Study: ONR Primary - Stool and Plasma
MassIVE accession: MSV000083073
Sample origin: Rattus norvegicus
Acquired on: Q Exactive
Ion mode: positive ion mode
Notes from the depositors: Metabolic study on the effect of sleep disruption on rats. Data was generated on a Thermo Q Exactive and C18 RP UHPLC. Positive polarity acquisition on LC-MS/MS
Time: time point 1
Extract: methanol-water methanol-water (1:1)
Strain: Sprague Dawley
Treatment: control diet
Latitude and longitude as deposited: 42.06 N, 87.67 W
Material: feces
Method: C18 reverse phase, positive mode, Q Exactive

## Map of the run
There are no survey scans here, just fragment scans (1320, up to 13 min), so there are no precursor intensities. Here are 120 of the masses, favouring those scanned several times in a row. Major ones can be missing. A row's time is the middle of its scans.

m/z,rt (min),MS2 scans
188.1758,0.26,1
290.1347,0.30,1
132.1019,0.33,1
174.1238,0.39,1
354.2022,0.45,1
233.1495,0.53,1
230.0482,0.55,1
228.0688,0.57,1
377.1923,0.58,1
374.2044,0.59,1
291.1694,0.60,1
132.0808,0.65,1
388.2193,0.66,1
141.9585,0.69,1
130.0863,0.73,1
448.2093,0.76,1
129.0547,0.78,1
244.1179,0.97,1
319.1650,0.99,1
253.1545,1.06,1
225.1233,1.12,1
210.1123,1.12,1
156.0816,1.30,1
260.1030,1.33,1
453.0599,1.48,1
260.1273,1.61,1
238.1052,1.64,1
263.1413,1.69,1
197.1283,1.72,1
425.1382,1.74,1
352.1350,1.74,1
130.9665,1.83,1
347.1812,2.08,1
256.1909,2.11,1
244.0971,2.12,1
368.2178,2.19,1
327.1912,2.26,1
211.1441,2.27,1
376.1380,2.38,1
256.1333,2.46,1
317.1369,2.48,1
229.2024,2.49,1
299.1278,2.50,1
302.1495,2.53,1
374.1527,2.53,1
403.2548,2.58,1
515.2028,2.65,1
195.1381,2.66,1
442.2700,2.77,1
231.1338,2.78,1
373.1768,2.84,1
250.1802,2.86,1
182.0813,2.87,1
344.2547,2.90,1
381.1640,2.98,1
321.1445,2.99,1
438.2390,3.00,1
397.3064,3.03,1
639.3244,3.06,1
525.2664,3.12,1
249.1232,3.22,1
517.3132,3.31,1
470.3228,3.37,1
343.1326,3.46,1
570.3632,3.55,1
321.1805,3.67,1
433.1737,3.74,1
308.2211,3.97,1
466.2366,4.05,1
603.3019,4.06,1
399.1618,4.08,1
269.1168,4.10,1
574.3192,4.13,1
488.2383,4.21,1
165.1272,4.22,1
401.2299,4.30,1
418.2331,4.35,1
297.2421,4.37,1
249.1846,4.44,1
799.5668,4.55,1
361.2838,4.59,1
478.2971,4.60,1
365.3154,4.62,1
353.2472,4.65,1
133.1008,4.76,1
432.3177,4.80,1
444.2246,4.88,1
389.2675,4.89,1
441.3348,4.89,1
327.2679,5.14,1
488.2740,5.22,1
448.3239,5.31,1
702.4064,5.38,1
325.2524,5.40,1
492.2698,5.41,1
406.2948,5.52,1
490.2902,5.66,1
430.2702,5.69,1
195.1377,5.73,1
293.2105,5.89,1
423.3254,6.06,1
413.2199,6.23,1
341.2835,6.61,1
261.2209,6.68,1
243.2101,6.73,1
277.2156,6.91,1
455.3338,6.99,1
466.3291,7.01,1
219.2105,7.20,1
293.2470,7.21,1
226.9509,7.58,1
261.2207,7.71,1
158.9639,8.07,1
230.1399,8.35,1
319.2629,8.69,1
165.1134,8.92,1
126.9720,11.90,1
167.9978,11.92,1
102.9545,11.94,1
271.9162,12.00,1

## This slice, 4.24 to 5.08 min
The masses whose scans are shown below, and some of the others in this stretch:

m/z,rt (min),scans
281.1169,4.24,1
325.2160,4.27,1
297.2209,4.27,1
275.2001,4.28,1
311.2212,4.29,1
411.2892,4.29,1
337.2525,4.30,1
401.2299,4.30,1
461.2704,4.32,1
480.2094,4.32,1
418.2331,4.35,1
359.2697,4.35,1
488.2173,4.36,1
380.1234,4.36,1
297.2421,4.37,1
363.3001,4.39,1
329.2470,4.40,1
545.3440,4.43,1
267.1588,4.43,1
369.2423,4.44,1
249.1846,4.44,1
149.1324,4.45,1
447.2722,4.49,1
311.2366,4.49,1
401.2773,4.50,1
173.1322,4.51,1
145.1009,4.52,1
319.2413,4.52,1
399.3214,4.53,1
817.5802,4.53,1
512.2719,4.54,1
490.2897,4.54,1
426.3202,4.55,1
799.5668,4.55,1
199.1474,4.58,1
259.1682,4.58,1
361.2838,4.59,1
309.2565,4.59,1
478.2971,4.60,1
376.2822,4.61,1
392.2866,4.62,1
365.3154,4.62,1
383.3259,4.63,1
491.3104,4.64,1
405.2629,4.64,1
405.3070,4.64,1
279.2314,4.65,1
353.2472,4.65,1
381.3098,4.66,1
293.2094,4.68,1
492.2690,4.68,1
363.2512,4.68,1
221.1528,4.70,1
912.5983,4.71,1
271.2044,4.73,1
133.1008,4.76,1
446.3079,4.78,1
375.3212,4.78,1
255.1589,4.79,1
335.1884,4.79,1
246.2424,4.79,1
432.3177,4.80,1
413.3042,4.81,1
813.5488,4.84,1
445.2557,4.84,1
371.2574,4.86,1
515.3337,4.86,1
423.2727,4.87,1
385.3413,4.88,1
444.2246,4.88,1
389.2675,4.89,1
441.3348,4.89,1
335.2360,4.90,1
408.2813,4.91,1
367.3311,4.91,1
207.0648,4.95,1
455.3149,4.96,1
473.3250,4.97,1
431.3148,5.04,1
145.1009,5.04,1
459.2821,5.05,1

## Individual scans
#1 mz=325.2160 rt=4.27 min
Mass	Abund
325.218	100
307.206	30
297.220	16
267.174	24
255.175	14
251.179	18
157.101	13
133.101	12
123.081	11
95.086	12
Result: The ion is C22H29O2+. (p = 1.00).
Peak assignments: 325.218 precursor; 307.206 C22H27O+ (loss of H2O); 267.174 C19H23O+ (loss of C3H6O); 255.175 C18H23O+ (loss of C4H6O); 251.179 C19H23+ (loss of C3H6O2); 157.101 C12H13+ (loss of C10H16O2); 133.101 C10H13+ (loss of C12H16O2); 123.081 C8H11O+; 95.086 C7H11+

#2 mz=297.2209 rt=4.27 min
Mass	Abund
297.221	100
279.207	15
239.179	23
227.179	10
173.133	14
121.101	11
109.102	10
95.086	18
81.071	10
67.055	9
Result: Low-mass fragments fit 173.133 C13H17+, 121.101 C9H13+, 109.102 C8H13+, 95.086 C7H11+, 81.071 C6H9+, 67.055 C5H7+. No formula scored well. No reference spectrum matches.

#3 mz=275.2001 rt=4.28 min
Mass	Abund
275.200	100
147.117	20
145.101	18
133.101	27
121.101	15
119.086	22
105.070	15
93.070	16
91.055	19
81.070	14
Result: The ion is C18H27O2+. (p = 1.00). Class: Fatty Acyls. Possibly formed in the source.
Peak assignments: 275.200 precursor; 147.117 C11H15+ (loss of C7H12O2); 145.101 C11H13+ (loss of C7H14O2); 133.101 C10H13+ (loss of C8H14O2); 121.101 C9H13+ (loss of C9H14O2); 119.086 C9H11+ (loss of C9H16O2); 105.070 C8H9+ (loss of C10H18O2); 93.070 C7H9+ (loss of C11H18O2); 91.055 C7H7+ (loss of C11H20O2); 81.070 C6H9+ (loss of C12H18O2)

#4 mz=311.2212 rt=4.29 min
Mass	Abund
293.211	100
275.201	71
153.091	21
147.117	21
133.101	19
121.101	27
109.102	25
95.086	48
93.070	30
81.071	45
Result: The ion is C18H31O4+. (p = 1.00). Class: Fatty Acyls.
Peak assignments: 293.211 C18H29O3+ (loss of H2O); 275.201 C18H27O2+ (loss of 2 H2O); 153.091 C9H13O2+ (loss of C9H18O2); 147.117 C11H15+ (loss of C7H16O4); 133.101 C10H13+ (loss of C8H18O4); 121.101 C9H13+ (loss of C9H18O4); 109.102 C8H13+; 95.086 C7H11+; 93.070 C7H9+; 81.071 C6H9+

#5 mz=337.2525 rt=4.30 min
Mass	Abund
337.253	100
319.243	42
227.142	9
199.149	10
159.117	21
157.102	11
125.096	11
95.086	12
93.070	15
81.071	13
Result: Formula only (level 4): ion C24H33O+; adduct uncertain.
Peak assignments: 337.253 precursor; 319.243 C24H31+ (loss of H2O); 199.149 C15H19+ (loss of C9H14O); 159.117 C12H15+ (loss of C12H18O); 157.102 C12H13+ (loss of C12H20O); 125.096 C8H13O+; 95.086 C7H11+; 93.070 C7H9+; 81.071 C6H9+

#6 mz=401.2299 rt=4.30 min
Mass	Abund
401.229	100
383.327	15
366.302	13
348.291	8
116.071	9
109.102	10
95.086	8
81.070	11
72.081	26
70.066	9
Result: Low-mass fragments fit 116.071 C5H10NO2+, 109.102 C8H13+, 95.086 C7H11+, 81.070 C6H9+, 72.081 C4H10N+, 70.066 C4H8N+. Commonly read as 70.066 (proline immonium), though other structures fit. No formula scored well. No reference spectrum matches.

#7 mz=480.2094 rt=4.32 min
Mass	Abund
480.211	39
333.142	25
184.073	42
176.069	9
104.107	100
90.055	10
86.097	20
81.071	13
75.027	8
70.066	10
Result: Low-mass fragments fit 104.107 C5H14NO+, 90.055 C3H8NO2+, 86.097 C5H12N+, 81.071 C6H9+, 70.066 C4H8N+. Commonly read as 104.107 (choline), though other structures fit. No formula scored well. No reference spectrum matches.

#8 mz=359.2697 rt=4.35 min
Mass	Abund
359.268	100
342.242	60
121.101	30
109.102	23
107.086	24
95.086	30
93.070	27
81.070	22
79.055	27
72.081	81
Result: Tentative formulas, best first: C22H35N2O2+, score 0.83. Top candidate: [M+H]+ of C22H34N2O2. If C22H35N2O2+: assigned ions: 342.242 C22H32NO2+, 121.101 C9H13+, 109.102 C8H13+, 107.086 C8H11+, 95.086 C7H11+, 93.070 C7H9+, 81.070 C6H9+, 79.055 C6H7+, 72.081 C4H10N+. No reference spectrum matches. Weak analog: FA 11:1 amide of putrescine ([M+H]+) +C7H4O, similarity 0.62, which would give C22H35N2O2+.

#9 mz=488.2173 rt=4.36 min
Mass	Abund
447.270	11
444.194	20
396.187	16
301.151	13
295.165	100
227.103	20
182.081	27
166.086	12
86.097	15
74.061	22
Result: Low-mass fragments fit 86.097 C5H12N+, 74.061 C3H8NO+. No formula scored well. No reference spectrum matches.

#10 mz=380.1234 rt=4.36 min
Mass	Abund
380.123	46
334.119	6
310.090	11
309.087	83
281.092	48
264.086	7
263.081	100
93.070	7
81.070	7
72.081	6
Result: Likely formula C20H17N3O5 ([M+H]+, ion C20H18N3O5+). (p = 0.96).
Chance of each structure for C20H17N3O5 [M+H]+: CC(NC(=O)c1cc2c([nH]c3ccccc32)c(-c2ccc(CO)o2)n1)C(=O)O (in silico): 20%; not listed: 80%
Peak assignments: 380.123 precursor; 334.119 C19H16N3O3+ (loss of CH2O2); 309.087 C17H13N2O4+ (loss of C3H5NO); 281.092 C16H13N2O3+ (loss of C4H5NO2); 263.081 C16H11N2O2+ (loss of C4H7NO3); 93.070 C7H9+; 81.070 C6H9+; 72.081 C4H10N+

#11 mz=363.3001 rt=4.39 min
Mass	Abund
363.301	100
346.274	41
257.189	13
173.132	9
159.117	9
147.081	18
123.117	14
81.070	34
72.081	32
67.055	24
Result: Likely formula C22H38N2O2 ([M+H]+, ion C22H39N2O2+). (p = 0.77).
Peak assignments: 363.301 precursor; 346.274 C22H36NO2+ (loss of NH3); 173.132 C13H17+ (loss of C9H22N2O2); 159.117 C12H15+; 147.081 C10H11O+; 123.117 C9H15+; 81.070 C6H9+; 72.081 C4H10N+; 67.055 C5H7+

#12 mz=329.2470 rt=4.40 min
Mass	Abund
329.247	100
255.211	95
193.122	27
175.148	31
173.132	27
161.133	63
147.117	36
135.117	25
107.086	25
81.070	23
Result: The ion is C22H33O2+. (p = 1.00).
Peak assignments: 329.247 precursor; 255.211 C19H27+ (loss of C3H6O2); 193.122 C12H17O2+ (loss of C10H16); 175.148 C13H19+ (loss of C9H14O2); 173.132 C13H17+ (loss of C9H16O2); 161.133 C12H17+ (loss of C10H16O2); 147.117 C11H15+ (loss of C11H18O2); 135.117 C10H15+ (loss of C12H18O2); 107.086 C8H11+; 81.070 C6H9+

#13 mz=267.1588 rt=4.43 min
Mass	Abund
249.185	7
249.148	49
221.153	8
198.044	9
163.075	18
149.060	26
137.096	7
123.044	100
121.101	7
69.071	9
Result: The ion is C15H23O4+. (p = 1.00).
Peak assignments: 249.148 C15H21O3+ (loss of H2O); 221.153 C14H21O2+ (loss of CH2O2); 163.075 C10H11O2+ (loss of C5H12O2); 149.060 C9H9O2+ (loss of C6H14O2); 137.096 C9H13O+ (loss of C6H10O3); 123.044 C7H7O2+ (loss of C8H16O2); 121.101 C9H13+ (loss of C6H10O4); 69.071 C5H9+ (loss of C10H14O4)

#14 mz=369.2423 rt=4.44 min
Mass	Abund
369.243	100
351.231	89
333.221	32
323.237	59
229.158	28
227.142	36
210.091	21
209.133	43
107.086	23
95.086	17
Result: The ion is C24H33O3+. (p = 1.00). Class: Steroids and steroid derivatives.
Peak assignments: 369.243 precursor; 351.231 C24H31O2+ (loss of H2O); 333.221 C24H29O+ (loss of 2 H2O); 323.237 C23H31O+ (loss of CH2O2); 229.158 C16H21O+ (loss of C8H12O2); 227.142 C16H19O+ (loss of C8H14O2); 209.133 C16H17+ (loss of C8H16O3); 107.086 C8H11+; 95.086 C7H11+

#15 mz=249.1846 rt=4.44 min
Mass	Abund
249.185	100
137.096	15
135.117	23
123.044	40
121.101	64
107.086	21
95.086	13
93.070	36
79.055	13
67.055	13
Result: The ion is C16H25O2+. (p = 1.00).
Peak assignments: 249.185 precursor; 137.096 C9H13O+ (loss of C7H12O); 135.117 C10H15+ (loss of C6H10O2); 123.044 C7H7O2+ (loss of C9H18); 121.101 C9H13+ (loss of C7H12O2); 107.086 C8H11+ (loss of C8H14O2); 95.086 C7H11+ (loss of C9H14O2); 93.070 C7H9+ (loss of C9H16O2); 79.055 C6H7+ (loss of C10H18O2); 67.055 C5H7+ (loss of C11H18O2)

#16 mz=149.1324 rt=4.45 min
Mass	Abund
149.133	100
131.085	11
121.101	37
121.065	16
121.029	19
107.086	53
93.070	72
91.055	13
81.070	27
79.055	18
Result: The ion is C11H17+. (p = 1.00).
Peak assignments: 149.133 precursor; 121.101 C9H13+ (loss of C2H4); 107.086 C8H11+ (loss of C3H6); 93.070 C7H9+ (loss of C4H8); 91.055 C7H7+ (loss of C4H10); 81.070 C6H9+ (loss of C5H8); 79.055 C6H7+ (loss of C5H10)

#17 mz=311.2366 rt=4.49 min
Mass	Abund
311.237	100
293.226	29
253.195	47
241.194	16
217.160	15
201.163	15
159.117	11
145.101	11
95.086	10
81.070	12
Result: The ion is C22H31O+. (p = 0.99).
Chance of each structure for C22H32O2 [M+H-H2O]+: CC(C=O)C1CCC2C3=CC=C4CC(O)CCC4(C)C3CCC21C: 30%; CC#CC1(O)CCC2C3CCC4CC(=O)CCC4(C)C3CCC21C: 3%; not listed: 67%
Peak assignments: 311.237 precursor; 293.226 C22H29+ (loss of H2O); 253.195 C19H25+ (loss of C3H6O); 241.194 C18H25+ (loss of C4H6O); 217.160 C15H21O+ (loss of C7H10); 201.163 C15H21+ (loss of C7H10O); 159.117 C12H15+ (loss of C10H16O); 145.101 C11H13+ (loss of C11H18O); 95.086 C7H11+; 81.070 C6H9+

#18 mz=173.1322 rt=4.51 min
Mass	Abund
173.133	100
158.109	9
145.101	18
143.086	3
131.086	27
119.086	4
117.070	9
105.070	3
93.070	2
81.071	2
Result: The ion is C13H17+. (p = 1.00).
Peak assignments: 173.133 precursor; 158.109 C12H14+•; 145.101 C11H13+ (loss of C2H4); 143.086 C11H11+ (loss of C2H6); 131.086 C10H11+ (loss of C3H6); 119.086 C9H11+ (loss of C4H6); 117.070 C9H9+ (loss of C4H8); 105.070 C8H9+ (loss of C5H8); 93.070 C7H9+ (loss of C6H8); 81.071 C6H9+ (loss of C7H8)

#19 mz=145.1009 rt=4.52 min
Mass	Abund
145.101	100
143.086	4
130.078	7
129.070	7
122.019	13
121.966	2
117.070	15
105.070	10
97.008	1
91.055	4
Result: The ion is C11H13+. (p = 1.00).
Chance of each structure for C11H14O [M+H-H2O]+: 4-methyl-1,2,3,4-tetrahydronaphthalen-1-ol, CC1CCC(O)c2ccccc21: 4%; 1-methyl-3,4-dihydro-2H-naphthalen-1-ol, CC1(O)CCCc2ccccc21: 4%; 2,2-dimethyl-1,3-dihydroinden-1-ol, CC1(C)Cc2ccccc2C1O: 3%; not listed: 89%
Peak assignments: 145.101 precursor; 130.078 C10H10+•; 129.070 C10H9+ (loss of CH4); 117.070 C9H9+ (loss of C2H4); 105.070 C8H9+ (loss of C3H4); 91.055 C7H7+ (loss of C4H6)

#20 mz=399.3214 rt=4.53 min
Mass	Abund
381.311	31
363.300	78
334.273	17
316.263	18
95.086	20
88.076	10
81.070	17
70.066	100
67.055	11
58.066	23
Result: Likely formula C22H42N2O4 ([M+H]+, ion C22H43N2O4+). (p = 0.92).
Peak assignments: 381.311 C22H41N2O3+ (loss of H2O); 363.300 C22H39N2O2+ (loss of 2 H2O); 334.273 C21H36NO2+; 316.263 C21H34NO+; 95.086 C7H11+; 88.076 C4H10NO+; 81.070 C6H9+; 70.066 C4H8N+; 67.055 C5H7+; 58.066 C3H8N+

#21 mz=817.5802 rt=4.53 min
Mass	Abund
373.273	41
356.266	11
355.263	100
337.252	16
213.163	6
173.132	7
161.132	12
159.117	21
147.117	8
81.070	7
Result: The ion is C48H81O10+. (p = 1.00). Class: Steroids and steroid derivatives.
Peak assignments: 373.273 C24H37O3+; 355.263 C24H35O2+; 337.252 C24H33O+; 173.132 C13H17+; 161.132 C12H17+; 159.117 C12H15+; 147.117 C11H15+; 81.070 C6H9+

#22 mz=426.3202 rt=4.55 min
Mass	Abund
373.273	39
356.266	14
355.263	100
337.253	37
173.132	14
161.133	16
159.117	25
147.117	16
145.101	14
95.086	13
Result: [M+NH4]+ of C24H40O5, probably Muricholic acid, CC(CCC(=O)O)C1CCC2C3C(O)C(O)C4CC(O)CCC4(C)C3CCC12C. (p = 0.73).
Chance of each structure for C24H40O5 [M+NH4]+: Muricholic acid, CC(CCC(=O)O)C1CCC2C3C(O)C(O)C4CC(O)CCC4(C)C3CCC12C: 73%; CC(CCC(=O)O)C1CCC2C3C(O)CC4CC(O)CCC4(C)C3C(O)CC12C: 5%; not listed: 22%
Peak assignments: 373.273 C24H37O3+ (loss of 2 H2O + NH3); 355.263 C24H35O2+; 337.253 C24H33O+; 173.132 C13H17+; 161.133 C12H17+; 159.117 C12H15+; 147.117 C11H15+; 145.101 C11H13+; 95.086 C7H11+

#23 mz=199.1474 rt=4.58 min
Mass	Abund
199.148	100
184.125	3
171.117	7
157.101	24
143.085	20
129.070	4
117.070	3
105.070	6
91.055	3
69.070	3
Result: The ion is C15H19+. (p = 1.00).
Peak assignments: 199.148 precursor; 184.125 C14H16+•; 171.117 C13H15+ (loss of C2H4); 157.101 C12H13+ (loss of C3H6); 143.085 C11H11+ (loss of C4H8); 129.070 C10H9+ (loss of C5H10); 117.070 C9H9+ (loss of C6H10); 105.070 C8H9+ (loss of C7H10); 91.055 C7H7+ (loss of C8H12); 69.070 C5H9+ (loss of C10H10)

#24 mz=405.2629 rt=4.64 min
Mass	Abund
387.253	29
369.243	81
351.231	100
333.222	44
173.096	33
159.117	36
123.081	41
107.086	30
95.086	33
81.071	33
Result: Likely formula C24H36O5 ([M+H]+, ion C24H37O5+). (p = 0.79).
Chance of each structure for C24H36O5 [M+H]+: 7beta-hydroxy-3,12-dioxo-5beta-cholan-24-oate, CC(CCC(=O)O)C1CCC2C3C(O)CC4CC(=O)CCC4(C)C3CC(=O)C12C: 12%; 3alpha,12alpha-Dihydroxy-6-oxo-5beta-chol-7-en-24-oic Acid, CC(CCC(=O)O)C1CCC2C3=CC(=O)C4CC(O)CCC4(C)C3CC(O)C21C: 4%; not listed: 84%
Peak assignments: 387.253 C24H35O4+ (loss of H2O); 369.243 C24H33O3+ (loss of 2 H2O); 351.231 C24H31O2+ (loss of 3 H2O); 333.222 C24H29O+; 173.096 C12H13O+; 159.117 C12H15+; 123.081 C8H11O+; 107.086 C8H11+; 95.086 C7H11+; 81.071 C6H9+

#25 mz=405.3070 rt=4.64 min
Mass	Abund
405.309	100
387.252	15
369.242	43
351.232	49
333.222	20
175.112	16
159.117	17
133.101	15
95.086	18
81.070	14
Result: Likely formula C22H42N2O3 ([M+Na]+, ion C22H42N2NaO3+). This ion alone may not settle the call. (p = 0.90).
Peak assignments: 405.309 precursor; 175.112 C12H15O+; 159.117 C12H15+; 133.101 C10H13+; 95.086 C7H11+; 81.070 C6H9+

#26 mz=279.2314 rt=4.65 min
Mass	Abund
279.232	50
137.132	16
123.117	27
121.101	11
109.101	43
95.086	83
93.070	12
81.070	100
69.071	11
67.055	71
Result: The ion is C18H31O2+. (p = 1.00). Class: Fatty Acyls.
Peak assignments: 279.232 precursor; 137.132 C10H17+ (loss of C8H14O2); 123.117 C9H15+ (loss of C9H16O2); 121.101 C9H13+ (loss of C9H18O2); 109.101 C8H13+ (loss of C10H18O2); 95.086 C7H11+ (loss of C11H20O2); 93.070 C7H9+ (loss of C11H22O2); 81.070 C6H9+ (loss of C12H22O2); 69.071 C5H9+; 67.055 C5H7+

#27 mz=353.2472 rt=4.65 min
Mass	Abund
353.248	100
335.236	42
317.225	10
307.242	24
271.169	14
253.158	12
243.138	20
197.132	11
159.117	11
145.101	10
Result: The ion is C24H33O2+. (p = 1.00).
Peak assignments: 353.248 precursor; 335.236 C24H31O+ (loss of H2O); 317.225 C24H29+ (loss of 2 H2O); 307.242 C23H31+ (loss of CH2O2); 271.169 C18H23O2+ (loss of C6H10); 253.158 C18H21O+ (loss of C6H12O); 243.138 C16H19O2+ (loss of C8H14); 197.132 C15H17+ (loss of C9H16O2); 159.117 C12H15+ (loss of C12H18O2); 145.101 C11H13+

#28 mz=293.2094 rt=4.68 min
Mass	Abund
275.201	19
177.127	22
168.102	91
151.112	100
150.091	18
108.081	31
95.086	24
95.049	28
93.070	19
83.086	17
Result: The ion is C18H29O3+. (p = 1.00).
Peak assignments: 275.201 C18H27O2+ (loss of H2O); 177.127 C12H17O+ (loss of C6H12O2); 151.112 C10H15O+ (loss of C8H14O2); 95.086 C7H11+ (loss of C11H18O3); 95.049 C6H7O+ (loss of C12H22O2); 93.070 C7H9+; 83.086 C6H11+

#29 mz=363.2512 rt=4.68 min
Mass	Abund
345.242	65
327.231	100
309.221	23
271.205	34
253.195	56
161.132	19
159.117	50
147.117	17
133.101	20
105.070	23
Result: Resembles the [M+H-H2O]+ spectrum of cholic acid (CC(CCC(=O)O)C1CCC2C3C(O)CC4CC(O)CCC4(C)C3CC(O)C12C, m/z 391.2843); the precursor differs by -C2H4. Ion formula C22H35O4+. The link is tentative.
Peak assignments: 345.242 C22H33O3+ (loss of H2O); 327.231 C22H31O2+ (loss of 2 H2O); 309.221 C22H29O+ (loss of 3 H2O); 161.132 C12H17+; 159.117 C12H15+; 147.117 C11H15+; 133.101 C10H13+; 105.070 C8H9+

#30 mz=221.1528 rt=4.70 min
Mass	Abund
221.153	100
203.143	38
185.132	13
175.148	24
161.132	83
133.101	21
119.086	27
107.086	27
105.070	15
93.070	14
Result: Likely formula C14H20O2 ([M+H]+, ion C14H21O2+). (p = 0.83).
Peak assignments: 221.153 precursor; 203.143 C14H19O+ (loss of H2O); 185.132 C14H17+ (loss of 2 H2O); 175.148 C13H19+ (loss of CH2O2); 161.132 C12H17+ (loss of C2H4O2); 133.101 C10H13+ (loss of C4H8O2); 119.086 C9H11+ (loss of C5H10O2); 107.086 C8H11+ (loss of C6H10O2); 105.070 C8H9+ (loss of C6H12O2); 93.070 C7H9+ (loss of C7H12O2)

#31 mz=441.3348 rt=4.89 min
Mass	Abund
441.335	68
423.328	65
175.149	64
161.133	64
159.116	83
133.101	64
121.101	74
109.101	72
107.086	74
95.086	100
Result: Low-mass fragments fit 161.133 C12H17+, 159.116 C12H15+, 133.101 C10H13+, 121.101 C9H13+, 109.101 C8H13+, 107.086 C8H11+, 95.086 C7H11+. No formula scored well. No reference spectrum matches.

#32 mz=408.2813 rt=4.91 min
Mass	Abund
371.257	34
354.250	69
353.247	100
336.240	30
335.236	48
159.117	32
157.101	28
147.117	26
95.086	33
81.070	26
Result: Likely formula C24H38O5 ([M+H]+, ion C24H39O5+). The selected precursor is its M+1 isotope peak. (p = 0.81)

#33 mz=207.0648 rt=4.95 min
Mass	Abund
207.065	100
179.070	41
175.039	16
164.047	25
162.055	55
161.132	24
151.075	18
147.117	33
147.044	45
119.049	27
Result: The ion is C11H11O4+. (p = 1.00).
Peak assignments: 207.065 precursor; 179.070 C10H11O3+ (loss of CO); 175.039 C10H7O3+ (loss of CH4O); 164.047 C9H8O3+•; 151.075 C9H11O2+ (loss of C2O2); 147.044 C9H7O2+ (loss of C2H4O2); 119.049 C8H7O+ (loss of C3H4O3)

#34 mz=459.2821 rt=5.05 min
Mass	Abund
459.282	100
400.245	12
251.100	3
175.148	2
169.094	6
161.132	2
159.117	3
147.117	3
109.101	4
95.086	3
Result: Low-mass fragments fit 161.132 C12H17+, 159.117 C12H15+, 147.117 C11H15+, 109.101 C8H13+, 95.086 C7H11+. Tentative formulas, best first: C24H40N2NaO5+, score 0.09. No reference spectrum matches.

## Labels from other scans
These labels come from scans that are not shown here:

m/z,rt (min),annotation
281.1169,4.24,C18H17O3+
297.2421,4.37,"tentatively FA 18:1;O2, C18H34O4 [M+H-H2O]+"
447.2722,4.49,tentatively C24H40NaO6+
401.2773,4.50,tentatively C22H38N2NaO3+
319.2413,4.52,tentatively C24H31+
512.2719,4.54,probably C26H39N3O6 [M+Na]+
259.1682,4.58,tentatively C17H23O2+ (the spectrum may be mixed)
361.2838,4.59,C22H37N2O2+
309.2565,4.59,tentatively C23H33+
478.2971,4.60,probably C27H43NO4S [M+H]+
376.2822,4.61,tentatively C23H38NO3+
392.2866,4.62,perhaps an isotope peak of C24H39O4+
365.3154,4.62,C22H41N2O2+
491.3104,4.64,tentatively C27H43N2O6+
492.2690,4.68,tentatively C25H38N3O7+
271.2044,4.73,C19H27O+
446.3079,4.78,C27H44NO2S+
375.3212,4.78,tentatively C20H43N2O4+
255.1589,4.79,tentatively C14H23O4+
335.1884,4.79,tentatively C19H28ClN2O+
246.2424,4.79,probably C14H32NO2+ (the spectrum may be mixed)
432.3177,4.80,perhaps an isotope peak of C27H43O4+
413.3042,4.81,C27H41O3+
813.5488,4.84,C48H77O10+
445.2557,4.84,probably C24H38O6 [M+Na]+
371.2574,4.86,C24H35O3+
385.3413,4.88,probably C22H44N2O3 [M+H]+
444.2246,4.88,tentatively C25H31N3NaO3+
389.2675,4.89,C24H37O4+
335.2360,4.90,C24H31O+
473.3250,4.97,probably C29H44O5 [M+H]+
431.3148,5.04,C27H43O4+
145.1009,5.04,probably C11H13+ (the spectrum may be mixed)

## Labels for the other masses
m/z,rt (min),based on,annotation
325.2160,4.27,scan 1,C22H29O2+
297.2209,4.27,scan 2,unknown
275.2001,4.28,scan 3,C18H27O2+
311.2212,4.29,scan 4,C18H31O4+
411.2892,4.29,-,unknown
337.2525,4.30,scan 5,C24H33O+
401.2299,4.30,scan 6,unknown
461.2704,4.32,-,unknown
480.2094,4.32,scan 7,unknown
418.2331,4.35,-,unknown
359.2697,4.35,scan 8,unknown
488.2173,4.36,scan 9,unknown
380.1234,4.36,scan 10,probably C20H17N3O5 [M+H]+
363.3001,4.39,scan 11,probably C22H38N2O2 [M+H]+
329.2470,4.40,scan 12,C22H33O2+
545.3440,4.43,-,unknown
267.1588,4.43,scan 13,C15H23O4+
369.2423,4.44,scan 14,C24H33O3+
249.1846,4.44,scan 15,C16H25O2+
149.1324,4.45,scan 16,C11H17+
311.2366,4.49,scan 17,C22H31O+
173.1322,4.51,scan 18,C13H17+
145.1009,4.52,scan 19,C11H13+
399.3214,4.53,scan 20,probably C22H42N2O4 [M+H]+
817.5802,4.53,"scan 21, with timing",probably [2M+H]+ of the molecule that gives 426.3202 (likely Muricholic acid)
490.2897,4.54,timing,probably [M+H]+ of the molecule that gives 512.2719 (C26H39N3O6)
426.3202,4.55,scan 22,"likely Muricholic acid, C24H40O5 [M+NH4]+"
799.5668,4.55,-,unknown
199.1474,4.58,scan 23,C15H19+
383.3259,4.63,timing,probably [M+H]+ of the molecule that gives 405.3070 (C22H42N2O3)
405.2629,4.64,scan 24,probably C24H36O5 [M+H]+
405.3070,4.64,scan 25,probably C22H42N2O3 [M+Na]+
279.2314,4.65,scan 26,C18H31O2+
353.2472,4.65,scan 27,C24H33O2+
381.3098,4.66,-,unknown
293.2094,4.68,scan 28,C18H29O3+
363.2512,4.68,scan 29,C22H35O4+
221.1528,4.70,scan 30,probably C14H20O2 [M+H]+
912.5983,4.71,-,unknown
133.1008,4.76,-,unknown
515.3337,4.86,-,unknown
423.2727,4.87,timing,probably [M+H]+ of the molecule that gives 445.2557 (C24H38O6)
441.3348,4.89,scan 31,unknown
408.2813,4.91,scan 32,perhaps an isotope peak of C24H39O5+
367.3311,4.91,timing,probably [M+H-H2O]+ of the molecule that gives 385.3413 (C22H44N2O3)
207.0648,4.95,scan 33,C11H11O4+
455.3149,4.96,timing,probably [M+H-H2O]+ of the molecule that gives 473.3250 (C29H44O5)
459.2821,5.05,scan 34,unknown

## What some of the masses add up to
- At 4.54 min, 2 masses probably come from one molecule, C26H39N3O6: 512.2719 [M+Na]+ and 490.2897 [M+H]+.
- At 4.55 min, 2 masses probably come from one molecule, likely Muricholic acid (C24H40O5): 426.3202 [M+NH4]+ and 817.5802 [2M+H]+.
- At 4.64 min, 2 masses probably come from one molecule, C22H42N2O3: 405.3070 [M+Na]+ and 383.3259 [M+H]+.
- At 4.84 min, 2 masses probably come from one molecule, C24H38O6: 445.2557 [M+Na]+ and 423.2727 [M+H]+.
- At 4.88 min, 2 masses probably come from one molecule, C22H44N2O3: 385.3413 [M+H]+ and 367.3311 [M+H-H2O]+.
- At 4.97 min, 2 masses probably come from one molecule, C29H44O5: 473.3250 [M+H]+ and 455.3149 [M+H-H2O]+.